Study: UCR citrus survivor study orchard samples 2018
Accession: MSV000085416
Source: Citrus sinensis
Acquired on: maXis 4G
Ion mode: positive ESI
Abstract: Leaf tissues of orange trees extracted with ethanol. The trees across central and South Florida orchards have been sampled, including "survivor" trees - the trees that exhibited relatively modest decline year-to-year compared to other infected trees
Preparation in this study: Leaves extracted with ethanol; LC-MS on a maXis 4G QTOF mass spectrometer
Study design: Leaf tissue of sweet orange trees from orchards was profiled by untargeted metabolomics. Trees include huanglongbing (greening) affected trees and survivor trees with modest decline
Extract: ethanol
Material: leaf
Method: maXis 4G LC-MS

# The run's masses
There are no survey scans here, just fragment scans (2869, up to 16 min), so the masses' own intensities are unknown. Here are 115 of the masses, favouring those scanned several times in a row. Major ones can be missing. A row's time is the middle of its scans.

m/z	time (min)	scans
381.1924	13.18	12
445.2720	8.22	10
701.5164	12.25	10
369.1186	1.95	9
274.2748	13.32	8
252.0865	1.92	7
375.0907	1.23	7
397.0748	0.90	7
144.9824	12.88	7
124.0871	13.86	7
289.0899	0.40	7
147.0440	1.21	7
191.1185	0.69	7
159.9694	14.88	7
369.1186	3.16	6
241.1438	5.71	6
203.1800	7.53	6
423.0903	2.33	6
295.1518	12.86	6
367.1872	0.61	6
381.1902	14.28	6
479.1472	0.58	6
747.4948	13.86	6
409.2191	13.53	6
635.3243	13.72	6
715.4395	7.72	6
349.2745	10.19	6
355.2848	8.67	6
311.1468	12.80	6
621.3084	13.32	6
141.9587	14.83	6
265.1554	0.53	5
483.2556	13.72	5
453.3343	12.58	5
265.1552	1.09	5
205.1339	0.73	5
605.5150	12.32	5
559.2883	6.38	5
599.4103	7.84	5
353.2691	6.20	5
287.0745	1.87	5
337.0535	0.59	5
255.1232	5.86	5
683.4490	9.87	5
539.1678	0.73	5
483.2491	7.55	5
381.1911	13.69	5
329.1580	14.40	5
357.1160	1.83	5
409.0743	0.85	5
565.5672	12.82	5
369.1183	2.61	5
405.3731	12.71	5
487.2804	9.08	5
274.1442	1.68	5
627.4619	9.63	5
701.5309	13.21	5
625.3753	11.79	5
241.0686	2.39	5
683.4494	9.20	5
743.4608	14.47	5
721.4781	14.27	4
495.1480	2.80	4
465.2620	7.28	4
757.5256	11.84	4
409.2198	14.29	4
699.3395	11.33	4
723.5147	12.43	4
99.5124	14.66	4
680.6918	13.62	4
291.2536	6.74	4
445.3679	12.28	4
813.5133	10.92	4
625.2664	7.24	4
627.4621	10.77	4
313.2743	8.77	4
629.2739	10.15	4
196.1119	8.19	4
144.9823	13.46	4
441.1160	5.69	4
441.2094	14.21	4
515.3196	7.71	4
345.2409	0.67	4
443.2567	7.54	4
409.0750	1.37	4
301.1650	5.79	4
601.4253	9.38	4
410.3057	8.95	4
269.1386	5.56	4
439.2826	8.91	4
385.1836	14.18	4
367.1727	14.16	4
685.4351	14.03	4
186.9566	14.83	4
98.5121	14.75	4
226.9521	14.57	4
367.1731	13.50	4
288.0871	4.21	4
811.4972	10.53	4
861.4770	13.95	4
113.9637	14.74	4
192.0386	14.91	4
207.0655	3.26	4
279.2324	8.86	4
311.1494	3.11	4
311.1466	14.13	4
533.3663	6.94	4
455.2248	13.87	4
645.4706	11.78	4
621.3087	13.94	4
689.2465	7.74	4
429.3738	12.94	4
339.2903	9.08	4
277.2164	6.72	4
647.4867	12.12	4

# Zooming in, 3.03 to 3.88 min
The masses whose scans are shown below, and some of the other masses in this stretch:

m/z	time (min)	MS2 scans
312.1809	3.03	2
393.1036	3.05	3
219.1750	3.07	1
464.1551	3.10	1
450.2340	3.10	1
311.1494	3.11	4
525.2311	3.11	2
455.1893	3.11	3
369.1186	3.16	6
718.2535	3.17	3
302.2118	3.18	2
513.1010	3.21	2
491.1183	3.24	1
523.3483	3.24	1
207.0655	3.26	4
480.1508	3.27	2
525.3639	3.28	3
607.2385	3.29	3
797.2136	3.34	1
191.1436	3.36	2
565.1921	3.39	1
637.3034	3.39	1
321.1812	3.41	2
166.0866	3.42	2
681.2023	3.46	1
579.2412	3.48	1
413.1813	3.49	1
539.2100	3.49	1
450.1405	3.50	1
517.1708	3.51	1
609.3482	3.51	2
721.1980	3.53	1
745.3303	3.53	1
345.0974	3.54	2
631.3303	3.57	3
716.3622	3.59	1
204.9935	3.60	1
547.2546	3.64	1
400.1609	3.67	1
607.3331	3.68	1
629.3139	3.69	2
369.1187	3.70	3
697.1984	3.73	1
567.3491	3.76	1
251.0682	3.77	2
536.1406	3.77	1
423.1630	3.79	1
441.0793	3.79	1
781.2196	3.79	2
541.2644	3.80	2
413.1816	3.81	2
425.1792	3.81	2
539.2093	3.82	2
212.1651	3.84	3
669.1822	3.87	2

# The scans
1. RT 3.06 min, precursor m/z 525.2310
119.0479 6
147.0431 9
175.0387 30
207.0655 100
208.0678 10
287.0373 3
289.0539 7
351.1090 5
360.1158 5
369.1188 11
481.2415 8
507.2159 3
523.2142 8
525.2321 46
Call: C24H38NaO11+; most likely C24H38O11 as [M+Na]+. No structure assigned. Estimated probability 0.80.
Peak assignments:
  175.0387 C10H7O3+
  207.0655 C11H11O4+
  289.0539 C9H14NaO9+
  369.1188 C17H21O9+
  481.2415 C23H38NaO9+
  525.2321 C24H38NaO11+ (precursor)

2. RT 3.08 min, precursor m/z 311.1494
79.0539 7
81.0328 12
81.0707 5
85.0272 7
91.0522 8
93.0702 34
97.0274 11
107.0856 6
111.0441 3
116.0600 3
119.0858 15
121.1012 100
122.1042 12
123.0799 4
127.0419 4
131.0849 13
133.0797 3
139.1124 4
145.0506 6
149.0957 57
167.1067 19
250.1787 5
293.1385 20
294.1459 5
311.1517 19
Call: Ion formula C16H23O6+; adduct and structure open. Estimated probability 1.00.
Peak assignments:
  79.0539 C6H7+
  81.0328 C5H5O+
  81.0707 C6H9+
  93.0702 C7H9+
  107.0856 C8H11+
  119.0858 C9H11+
  121.1012 C9H13+
  123.0799 C8H11O+
  131.0849 C10H11+
  145.0506 C6H9O4+
  149.0957 C10H13O+
  167.1067 C10H15O2+
  293.1385 C16H21O5+
  311.1517 C16H23O6+ (precursor)

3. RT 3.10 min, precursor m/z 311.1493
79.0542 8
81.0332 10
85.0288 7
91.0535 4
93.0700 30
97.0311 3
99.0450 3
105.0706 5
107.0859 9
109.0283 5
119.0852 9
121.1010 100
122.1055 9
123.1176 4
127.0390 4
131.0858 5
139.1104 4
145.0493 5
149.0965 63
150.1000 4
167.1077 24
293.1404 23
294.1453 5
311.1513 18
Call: Ion formula C16H23O6+; adduct and structure open. Estimated probability 1.00.
Peak assignments:
  79.0542 C6H7+
  81.0332 C5H5O+
  85.0288 C4H5O2+
  93.0700 C7H9+
  105.0706 C8H9+
  107.0859 C8H11+
  109.0283 C6H5O2+
  119.0852 C9H11+
  121.1010 C9H13+
  127.0390 C6H7O3+
  131.0858 C10H11+
  145.0493 C6H9O4+
  149.0965 C10H13O+
  167.1077 C10H15O2+
  311.1513 C16H23O6+ (precursor)

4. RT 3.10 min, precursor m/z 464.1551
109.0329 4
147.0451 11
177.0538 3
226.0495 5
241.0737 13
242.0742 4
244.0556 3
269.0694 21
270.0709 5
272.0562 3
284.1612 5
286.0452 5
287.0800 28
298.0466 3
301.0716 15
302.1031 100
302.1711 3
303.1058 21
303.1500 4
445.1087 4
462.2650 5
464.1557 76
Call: C22H26NO10+; most likely C22H25NO10 as [M+H]+. No structure assigned. Estimated probability 0.94.
Peak assignments:
  147.0451 C9H7O2+
  226.0495 C13H8NO3+
  241.0737 C14H11NO3+•
  269.0694 C15H11NO4+•
  287.0800 C15H13NO5+•
  301.0716 C16H13O6+
  302.1031 C16H16NO5+
  464.1557 C22H26NO10+ (precursor)

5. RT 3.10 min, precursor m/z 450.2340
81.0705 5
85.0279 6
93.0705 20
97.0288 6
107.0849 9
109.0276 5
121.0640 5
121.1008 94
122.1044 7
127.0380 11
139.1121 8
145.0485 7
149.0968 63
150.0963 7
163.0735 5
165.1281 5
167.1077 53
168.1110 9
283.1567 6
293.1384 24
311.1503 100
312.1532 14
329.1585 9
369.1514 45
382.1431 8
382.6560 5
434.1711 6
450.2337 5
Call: C20H36NO10+; most likely C20H32O10 as [M+NH4]+. No structure assigned. Estimated probability 0.97.
Peak assignments:
  81.0705 C6H9+
  85.0279 C4H5O2+
  93.0705 C7H9+
  97.0288 C5H5O2+
  107.0849 C8H11+
  109.0276 C6H5O2+
  121.0640 C8H9O+
  121.1008 C9H13+
  139.1121 C9H15O+
  149.0968 C10H13O+
  165.1281 C11H17O+
  167.1077 C10H15O2+
  329.1585 C16H25O7+
  450.2337 C20H36NO10+ (precursor)
Possible structures for C20H32O10 [M+NH4]+ (probability):
  C=CC(C)(O)CCC=C(C)C(=O)OCC1OC(OC(C)(C)C(=O)O)C(O)C(O)C1O, p=21%
  none of these, p=79%

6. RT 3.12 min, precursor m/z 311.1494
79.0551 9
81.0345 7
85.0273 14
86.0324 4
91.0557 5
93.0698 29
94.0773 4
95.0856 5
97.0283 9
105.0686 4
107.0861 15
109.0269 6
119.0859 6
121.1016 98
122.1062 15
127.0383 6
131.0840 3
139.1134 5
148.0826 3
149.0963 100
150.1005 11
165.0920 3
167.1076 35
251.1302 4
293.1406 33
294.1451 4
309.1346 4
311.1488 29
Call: Ion formula C16H23O6+; adduct and structure open. Estimated probability 1.00.
Peak assignments:
  79.0551 C6H7+
  81.0345 C5H5O+
  93.0698 C7H9+
  95.0856 C7H11+
  97.0283 C5H5O2+
  107.0861 C8H11+
  119.0859 C9H11+
  121.1016 C9H13+
  127.0383 C6H7O3+
  149.0963 C10H13O+
  167.1076 C10H15O2+
  311.1488 C16H23O6+ (precursor)

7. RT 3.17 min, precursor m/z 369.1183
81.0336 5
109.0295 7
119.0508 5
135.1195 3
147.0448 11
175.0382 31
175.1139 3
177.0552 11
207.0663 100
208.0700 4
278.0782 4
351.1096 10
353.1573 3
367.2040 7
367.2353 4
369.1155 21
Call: C17H21O9+; most likely C17H20O9 as [M+H]+. No structure assigned. Estimated probability 0.91. Class: Cinnamic acids and derivatives.
Peak assignments:
  81.0336 C5H5O+
  147.0448 C9H7O2+
  175.0382 C10H7O3+
  177.0552 C10H9O3+
  207.0663 C11H11O4+
  369.1155 C17H21O9+ (precursor)

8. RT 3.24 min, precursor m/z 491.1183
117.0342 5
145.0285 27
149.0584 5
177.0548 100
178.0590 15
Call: Ion formula C23H23O12+; adduct and structure open. Estimated probability 0.98. Class: Cinnamic acids and derivatives.
Peak assignments:
  117.0342 C8H5O+
  145.0285 C9H5O2+
  177.0548 C10H9O3+

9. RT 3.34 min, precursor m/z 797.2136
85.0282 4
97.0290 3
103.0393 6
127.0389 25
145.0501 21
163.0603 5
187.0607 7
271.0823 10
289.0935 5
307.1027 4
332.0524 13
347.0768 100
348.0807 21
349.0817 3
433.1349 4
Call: C35H41O21+; most likely C35H40O21 as [M+H]+. No structure assigned. Estimated probability 0.90.
Peak assignments:
  85.0282 C4H5O2+
  103.0393 C4H7O3+
  127.0389 C6H7O3+
  145.0501 C6H9O4+
  163.0603 C6H11O5+
  187.0607 C8H11O5+
  271.0823 C12H15O7+
  332.0524 C16H12O8+•
  347.0768 C17H15O8+

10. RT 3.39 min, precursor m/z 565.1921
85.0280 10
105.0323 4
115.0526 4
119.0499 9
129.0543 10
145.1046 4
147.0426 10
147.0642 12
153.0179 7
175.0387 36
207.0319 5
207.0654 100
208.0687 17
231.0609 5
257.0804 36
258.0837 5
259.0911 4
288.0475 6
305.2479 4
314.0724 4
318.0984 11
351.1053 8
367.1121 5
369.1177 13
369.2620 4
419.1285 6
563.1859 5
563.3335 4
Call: C27H33O13+; most likely C27H32O13 as [M+H]+. No structure assigned. Estimated probability 0.93.
Peak assignments:
  85.0280 C4H5O2+
  119.0499 C8H7O+
  129.0543 C6H9O3+
  153.0179 C7H5O4+
  175.0387 C10H7O3+
  207.0654 C11H11O4+
  257.0804 C15H13O4+
  369.1177 C17H21O9+

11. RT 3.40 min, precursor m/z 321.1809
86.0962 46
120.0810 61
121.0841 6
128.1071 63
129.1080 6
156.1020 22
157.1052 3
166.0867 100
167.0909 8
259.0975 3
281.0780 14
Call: C17H25N2O4+; most likely C17H24N2O4 as [M+H]+. No structure assigned. Estimated probability 0.99. Class: Carboxylic acids and derivatives.
Peak assignments:
  86.0962 C5H12N+
  120.0810 C8H10N+
  128.1071 C7H14NO+
  156.1020 C8H14NO2+
  166.0867 C9H12NO2+
Possible structures for C17H24N2O4 [M+H]+ (probability):
  CC(=O)NC(CC(C)C)C(=O)NC(Cc1ccccc1)C(=O)O, p=20%
  CCC(C)C(NC(C)=O)C(=O)NC(Cc1ccccc1)C(=O)O (in silico), p=16%
  none of these, p=64%

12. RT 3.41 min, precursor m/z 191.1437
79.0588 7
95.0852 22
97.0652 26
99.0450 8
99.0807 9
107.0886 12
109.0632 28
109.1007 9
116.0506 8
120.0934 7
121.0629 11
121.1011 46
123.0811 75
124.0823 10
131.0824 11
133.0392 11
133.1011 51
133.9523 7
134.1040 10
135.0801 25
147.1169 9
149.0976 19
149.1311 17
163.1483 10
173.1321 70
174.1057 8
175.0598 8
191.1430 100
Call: Ion formula C13H19O+; adduct and structure open. Estimated probability 1.00.
Peak assignments:
  95.0852 C7H11+
  97.0652 C6H9O+
  99.0807 C6H11O+
  109.1007 C8H13+
  121.1011 C9H13+
  123.0811 C8H11O+
  133.1011 C10H13+
  135.0801 C9H11O+
  147.1169 C11H15+
  163.1483 C12H19+
  173.1321 C13H17+
  191.1430 C13H19O+ (precursor)

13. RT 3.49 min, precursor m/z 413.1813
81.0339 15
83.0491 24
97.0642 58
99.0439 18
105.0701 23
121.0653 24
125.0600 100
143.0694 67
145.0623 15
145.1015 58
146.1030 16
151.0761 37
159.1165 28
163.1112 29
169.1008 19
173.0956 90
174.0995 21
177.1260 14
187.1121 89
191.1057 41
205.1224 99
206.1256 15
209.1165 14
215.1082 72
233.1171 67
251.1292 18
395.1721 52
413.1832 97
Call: Ion formula C20H29O9+; adduct and structure open. Estimated probability 1.00.
Peak assignments:
  81.0339 C5H5O+
  83.0491 C5H7O+
  97.0642 C6H9O+
  99.0439 C5H7O2+
  105.0701 C8H9+
  121.0653 C8H9O+
  125.0600 C7H9O2+
  143.0694 C7H11O3+
  145.1015 C11H13+
  151.0761 C9H11O2+
  159.1165 C12H15+
  163.1112 C11H15O+
  169.1008 C13H13+
  173.0956 C12H13O+
  187.1121 C13H15O+
  205.1224 C13H17O2+
  209.1165 C12H17O3+
  233.1171 C14H17O3+
  413.1832 C20H29O9+ (precursor)

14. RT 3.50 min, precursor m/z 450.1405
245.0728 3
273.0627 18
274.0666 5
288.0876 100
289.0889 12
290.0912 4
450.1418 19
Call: C21H24NO10+; most likely C21H23NO10 as [M+H]+. No structure assigned. Estimated probability 0.92.
Peak assignments:
  273.0627 C14H11NO5+•
  288.0876 C15H14NO5+
  450.1418 C21H24NO10+ (precursor)

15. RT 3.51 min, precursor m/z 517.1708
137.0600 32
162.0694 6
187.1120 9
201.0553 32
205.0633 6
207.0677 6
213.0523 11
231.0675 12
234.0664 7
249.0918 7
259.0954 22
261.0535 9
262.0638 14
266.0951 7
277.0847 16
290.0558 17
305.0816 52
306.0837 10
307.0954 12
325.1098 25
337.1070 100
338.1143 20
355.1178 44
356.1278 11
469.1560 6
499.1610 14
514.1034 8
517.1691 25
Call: Ion formula C26H29O11+; adduct and structure open. Estimated probability 0.99.
Peak assignments:
  137.0600 C8H9O2+
  187.1120 C13H15O+
  201.0553 C12H9O3+
  249.0918 C17H13O2+
  305.0816 C19H13O4+
  337.1070 C20H17O5+
  338.1143 C20H18O5+•
  355.1178 C20H19O6+
  499.1610 C26H27O10+
  517.1691 C26H29O11+ (precursor)

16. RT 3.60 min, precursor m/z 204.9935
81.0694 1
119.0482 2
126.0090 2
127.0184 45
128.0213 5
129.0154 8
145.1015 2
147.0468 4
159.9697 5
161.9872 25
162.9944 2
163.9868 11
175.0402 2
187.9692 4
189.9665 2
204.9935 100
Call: [M+H]+ of C7H6Cl2N2O: NC(=O)Nc1ccc(Cl)c(Cl)c1. Estimated probability 1.00.
Peak assignments:
  127.0184 C6H6ClN+•
  161.9872 C6H6Cl2N+
  204.9935 C7H7Cl2N2O+ (precursor)
Possible structures for C7H6Cl2N2O [M+H]+ (probability):
  NC(=O)Nc1ccc(Cl)c(Cl)c1, p=100%
  none of these, p=0%

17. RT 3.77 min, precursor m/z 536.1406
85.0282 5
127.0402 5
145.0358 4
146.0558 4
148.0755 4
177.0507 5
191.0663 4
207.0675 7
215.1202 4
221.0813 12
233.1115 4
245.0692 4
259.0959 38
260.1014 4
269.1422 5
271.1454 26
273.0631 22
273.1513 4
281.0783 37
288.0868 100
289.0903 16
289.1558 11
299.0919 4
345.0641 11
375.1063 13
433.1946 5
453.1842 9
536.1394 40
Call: C24H26NO13+; most likely C24H25NO13 as [M+H]+. No structure assigned. A better scan would help confirm this. Estimated probability 0.88.
Peak assignments:
  85.0282 C4H5O2+
  221.0813 C12H13O4+
  259.0959 C15H15O4+
  273.0631 C14H11NO5+•
  288.0868 C15H14NO5+
  299.0919 C17H15O5+
  375.1063 C19H19O8+
  536.1394 C24H26NO13+ (precursor)

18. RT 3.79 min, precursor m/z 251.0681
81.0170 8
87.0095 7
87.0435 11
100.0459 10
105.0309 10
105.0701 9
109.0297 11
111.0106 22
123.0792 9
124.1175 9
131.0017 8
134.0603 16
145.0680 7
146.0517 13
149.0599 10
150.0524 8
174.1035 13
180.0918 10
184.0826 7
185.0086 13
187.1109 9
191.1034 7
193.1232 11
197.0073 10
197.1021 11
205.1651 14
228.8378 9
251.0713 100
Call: Fragments with one fitting formula: 105.0701 C8H9+, 87.0435 C4H7O2+. Formula: undetermined. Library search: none.

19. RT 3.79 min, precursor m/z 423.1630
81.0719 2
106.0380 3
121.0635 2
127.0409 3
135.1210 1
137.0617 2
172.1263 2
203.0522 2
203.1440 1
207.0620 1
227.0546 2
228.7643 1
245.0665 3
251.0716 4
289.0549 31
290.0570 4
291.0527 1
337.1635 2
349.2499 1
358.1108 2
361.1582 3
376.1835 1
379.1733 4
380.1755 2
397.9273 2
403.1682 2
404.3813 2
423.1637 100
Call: C19H28NaO9+; most likely C19H28O9 as [M+Na]+. No structure assigned. Estimated probability 0.74.
Peak assignments:
  121.0635 C6H10NaO+
  203.0522 C6H12NaO6+
  203.1440 C14H19O+
  207.0620 C9H12NaO4+
  227.0546 C10H11O6+
  245.0665 C10H13O7+
  289.0549 C11H13O9+
  337.1635 C16H26NaO6+
  379.1733 C18H28NaO7+
  423.1637 C19H28NaO9+ (precursor)

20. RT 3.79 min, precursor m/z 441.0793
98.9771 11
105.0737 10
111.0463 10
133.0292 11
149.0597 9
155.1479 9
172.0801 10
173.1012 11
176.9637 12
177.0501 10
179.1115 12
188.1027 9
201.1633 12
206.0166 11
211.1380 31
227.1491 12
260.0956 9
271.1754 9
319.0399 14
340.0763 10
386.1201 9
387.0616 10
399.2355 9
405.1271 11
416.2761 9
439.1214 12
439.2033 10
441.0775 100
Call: Tentative composition C20H18NaO10+. A better scan would help confirm this.

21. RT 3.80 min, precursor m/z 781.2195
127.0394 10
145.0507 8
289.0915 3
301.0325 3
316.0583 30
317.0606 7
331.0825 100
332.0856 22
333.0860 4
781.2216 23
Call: Tentative composition C35H41O20+. Estimated probability 0.82.
Peak assignments:
  127.0394 C6H7O3+
  316.0583 C16H12O7+•
  331.0825 C17H15O7+
  781.2216 C35H41O20+ (precursor)

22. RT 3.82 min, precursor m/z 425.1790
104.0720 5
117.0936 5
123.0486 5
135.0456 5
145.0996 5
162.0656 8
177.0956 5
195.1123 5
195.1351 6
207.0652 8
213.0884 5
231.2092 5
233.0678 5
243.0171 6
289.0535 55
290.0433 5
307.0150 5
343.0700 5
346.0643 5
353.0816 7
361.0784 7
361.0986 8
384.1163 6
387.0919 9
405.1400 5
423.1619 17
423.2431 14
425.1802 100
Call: C19H30NaO9+; most likely C19H30O9 as [M+Na]+. No structure assigned. Estimated probability 0.80.
Peak assignments:
  195.1351 C10H20NaO2+
  207.0652 C11H11O4+
  213.0884 C12H14NaO2+
  289.0535 C9H14NaO9+
  425.1802 C19H30NaO9+ (precursor)
Possible structures for C19H30O9 [M+Na]+ (probability):
  CC(C)=CCCC(C)=CCOC1OC(COC(=O)CC(=O)O)C(O)C(O)C1O, p=9%
  C=CC(C)(CCC=C(C)C)OC1OC(COC(=O)CC(=O)O)C(O)C(O)C1O, p=7%
  none of these, p=84%

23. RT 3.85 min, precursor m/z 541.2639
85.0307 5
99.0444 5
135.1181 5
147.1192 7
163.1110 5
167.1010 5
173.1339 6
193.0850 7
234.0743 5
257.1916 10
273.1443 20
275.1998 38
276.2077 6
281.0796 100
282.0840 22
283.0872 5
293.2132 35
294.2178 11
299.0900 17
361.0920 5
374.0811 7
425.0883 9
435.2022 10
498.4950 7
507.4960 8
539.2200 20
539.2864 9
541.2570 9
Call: Ion formula C27H41O11+; adduct and structure open. A better scan would help confirm this.

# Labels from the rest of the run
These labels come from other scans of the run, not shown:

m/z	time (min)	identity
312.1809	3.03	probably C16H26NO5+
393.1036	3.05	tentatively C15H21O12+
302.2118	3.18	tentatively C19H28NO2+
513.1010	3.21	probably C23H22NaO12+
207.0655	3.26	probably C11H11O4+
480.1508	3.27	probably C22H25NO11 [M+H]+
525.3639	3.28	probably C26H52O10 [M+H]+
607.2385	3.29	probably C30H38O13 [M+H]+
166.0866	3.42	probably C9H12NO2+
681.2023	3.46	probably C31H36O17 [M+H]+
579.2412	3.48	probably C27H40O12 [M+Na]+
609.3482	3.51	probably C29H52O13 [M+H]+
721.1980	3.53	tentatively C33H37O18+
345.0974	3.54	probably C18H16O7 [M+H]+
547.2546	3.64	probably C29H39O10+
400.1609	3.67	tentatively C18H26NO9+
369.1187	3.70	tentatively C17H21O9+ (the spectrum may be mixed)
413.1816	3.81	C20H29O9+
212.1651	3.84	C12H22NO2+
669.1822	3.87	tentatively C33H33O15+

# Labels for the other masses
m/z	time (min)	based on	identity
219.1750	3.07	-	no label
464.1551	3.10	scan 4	probably C22H25NO10 [M+H]+
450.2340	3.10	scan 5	probably C20H32O10 [M+NH4]+
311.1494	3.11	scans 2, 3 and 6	C16H23O6+
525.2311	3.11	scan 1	probably C24H38O11 [M+Na]+
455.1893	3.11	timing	probably [M+Na]+ of the molecule that gives 450.2340 (C20H32O10)
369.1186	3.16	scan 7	probably C17H20O9 [M+H]+
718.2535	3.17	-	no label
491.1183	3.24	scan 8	C23H23O12+
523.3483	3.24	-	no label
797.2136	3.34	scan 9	probably C35H40O21 [M+H]+
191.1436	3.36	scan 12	C13H19O+
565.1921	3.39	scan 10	probably C27H32O13 [M+H]+
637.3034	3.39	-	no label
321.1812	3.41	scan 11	probably C17H24N2O4 [M+H]+
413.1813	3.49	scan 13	C20H29O9+
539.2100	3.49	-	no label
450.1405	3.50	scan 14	probably C21H23NO10 [M+H]+
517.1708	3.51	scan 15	C26H29O11+
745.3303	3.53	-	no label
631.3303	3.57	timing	probably [M+Na]+ of the molecule that gives 609.3482 (C29H52O13)
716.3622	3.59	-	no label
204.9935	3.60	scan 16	NC(=O)Nc1ccc(Cl)c(Cl)c1, C7H6Cl2N2O [M+H]+
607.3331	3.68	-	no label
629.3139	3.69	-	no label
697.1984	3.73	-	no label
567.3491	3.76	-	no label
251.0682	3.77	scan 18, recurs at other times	no label (perhaps background, or a peak's tail)
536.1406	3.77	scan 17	probably C24H25NO13 [M+H]+
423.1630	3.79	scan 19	probably C19H28O9 [M+Na]+
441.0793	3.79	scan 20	tentatively C20H18NaO10+
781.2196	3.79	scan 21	tentatively C35H41O20+
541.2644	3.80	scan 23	probably C27H41O11+
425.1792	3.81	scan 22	probably C19H30O9 [M+Na]+
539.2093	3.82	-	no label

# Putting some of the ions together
- At 3.10 min, 2 masses probably come from one molecule, C20H32O10: 450.2340 [M+NH4]+ and 455.1893 [M+Na]+.
- At 3.51 min, 2 masses probably come from one molecule, C29H52O13: 609.3482 [M+H]+ and 631.3303 [M+Na]+.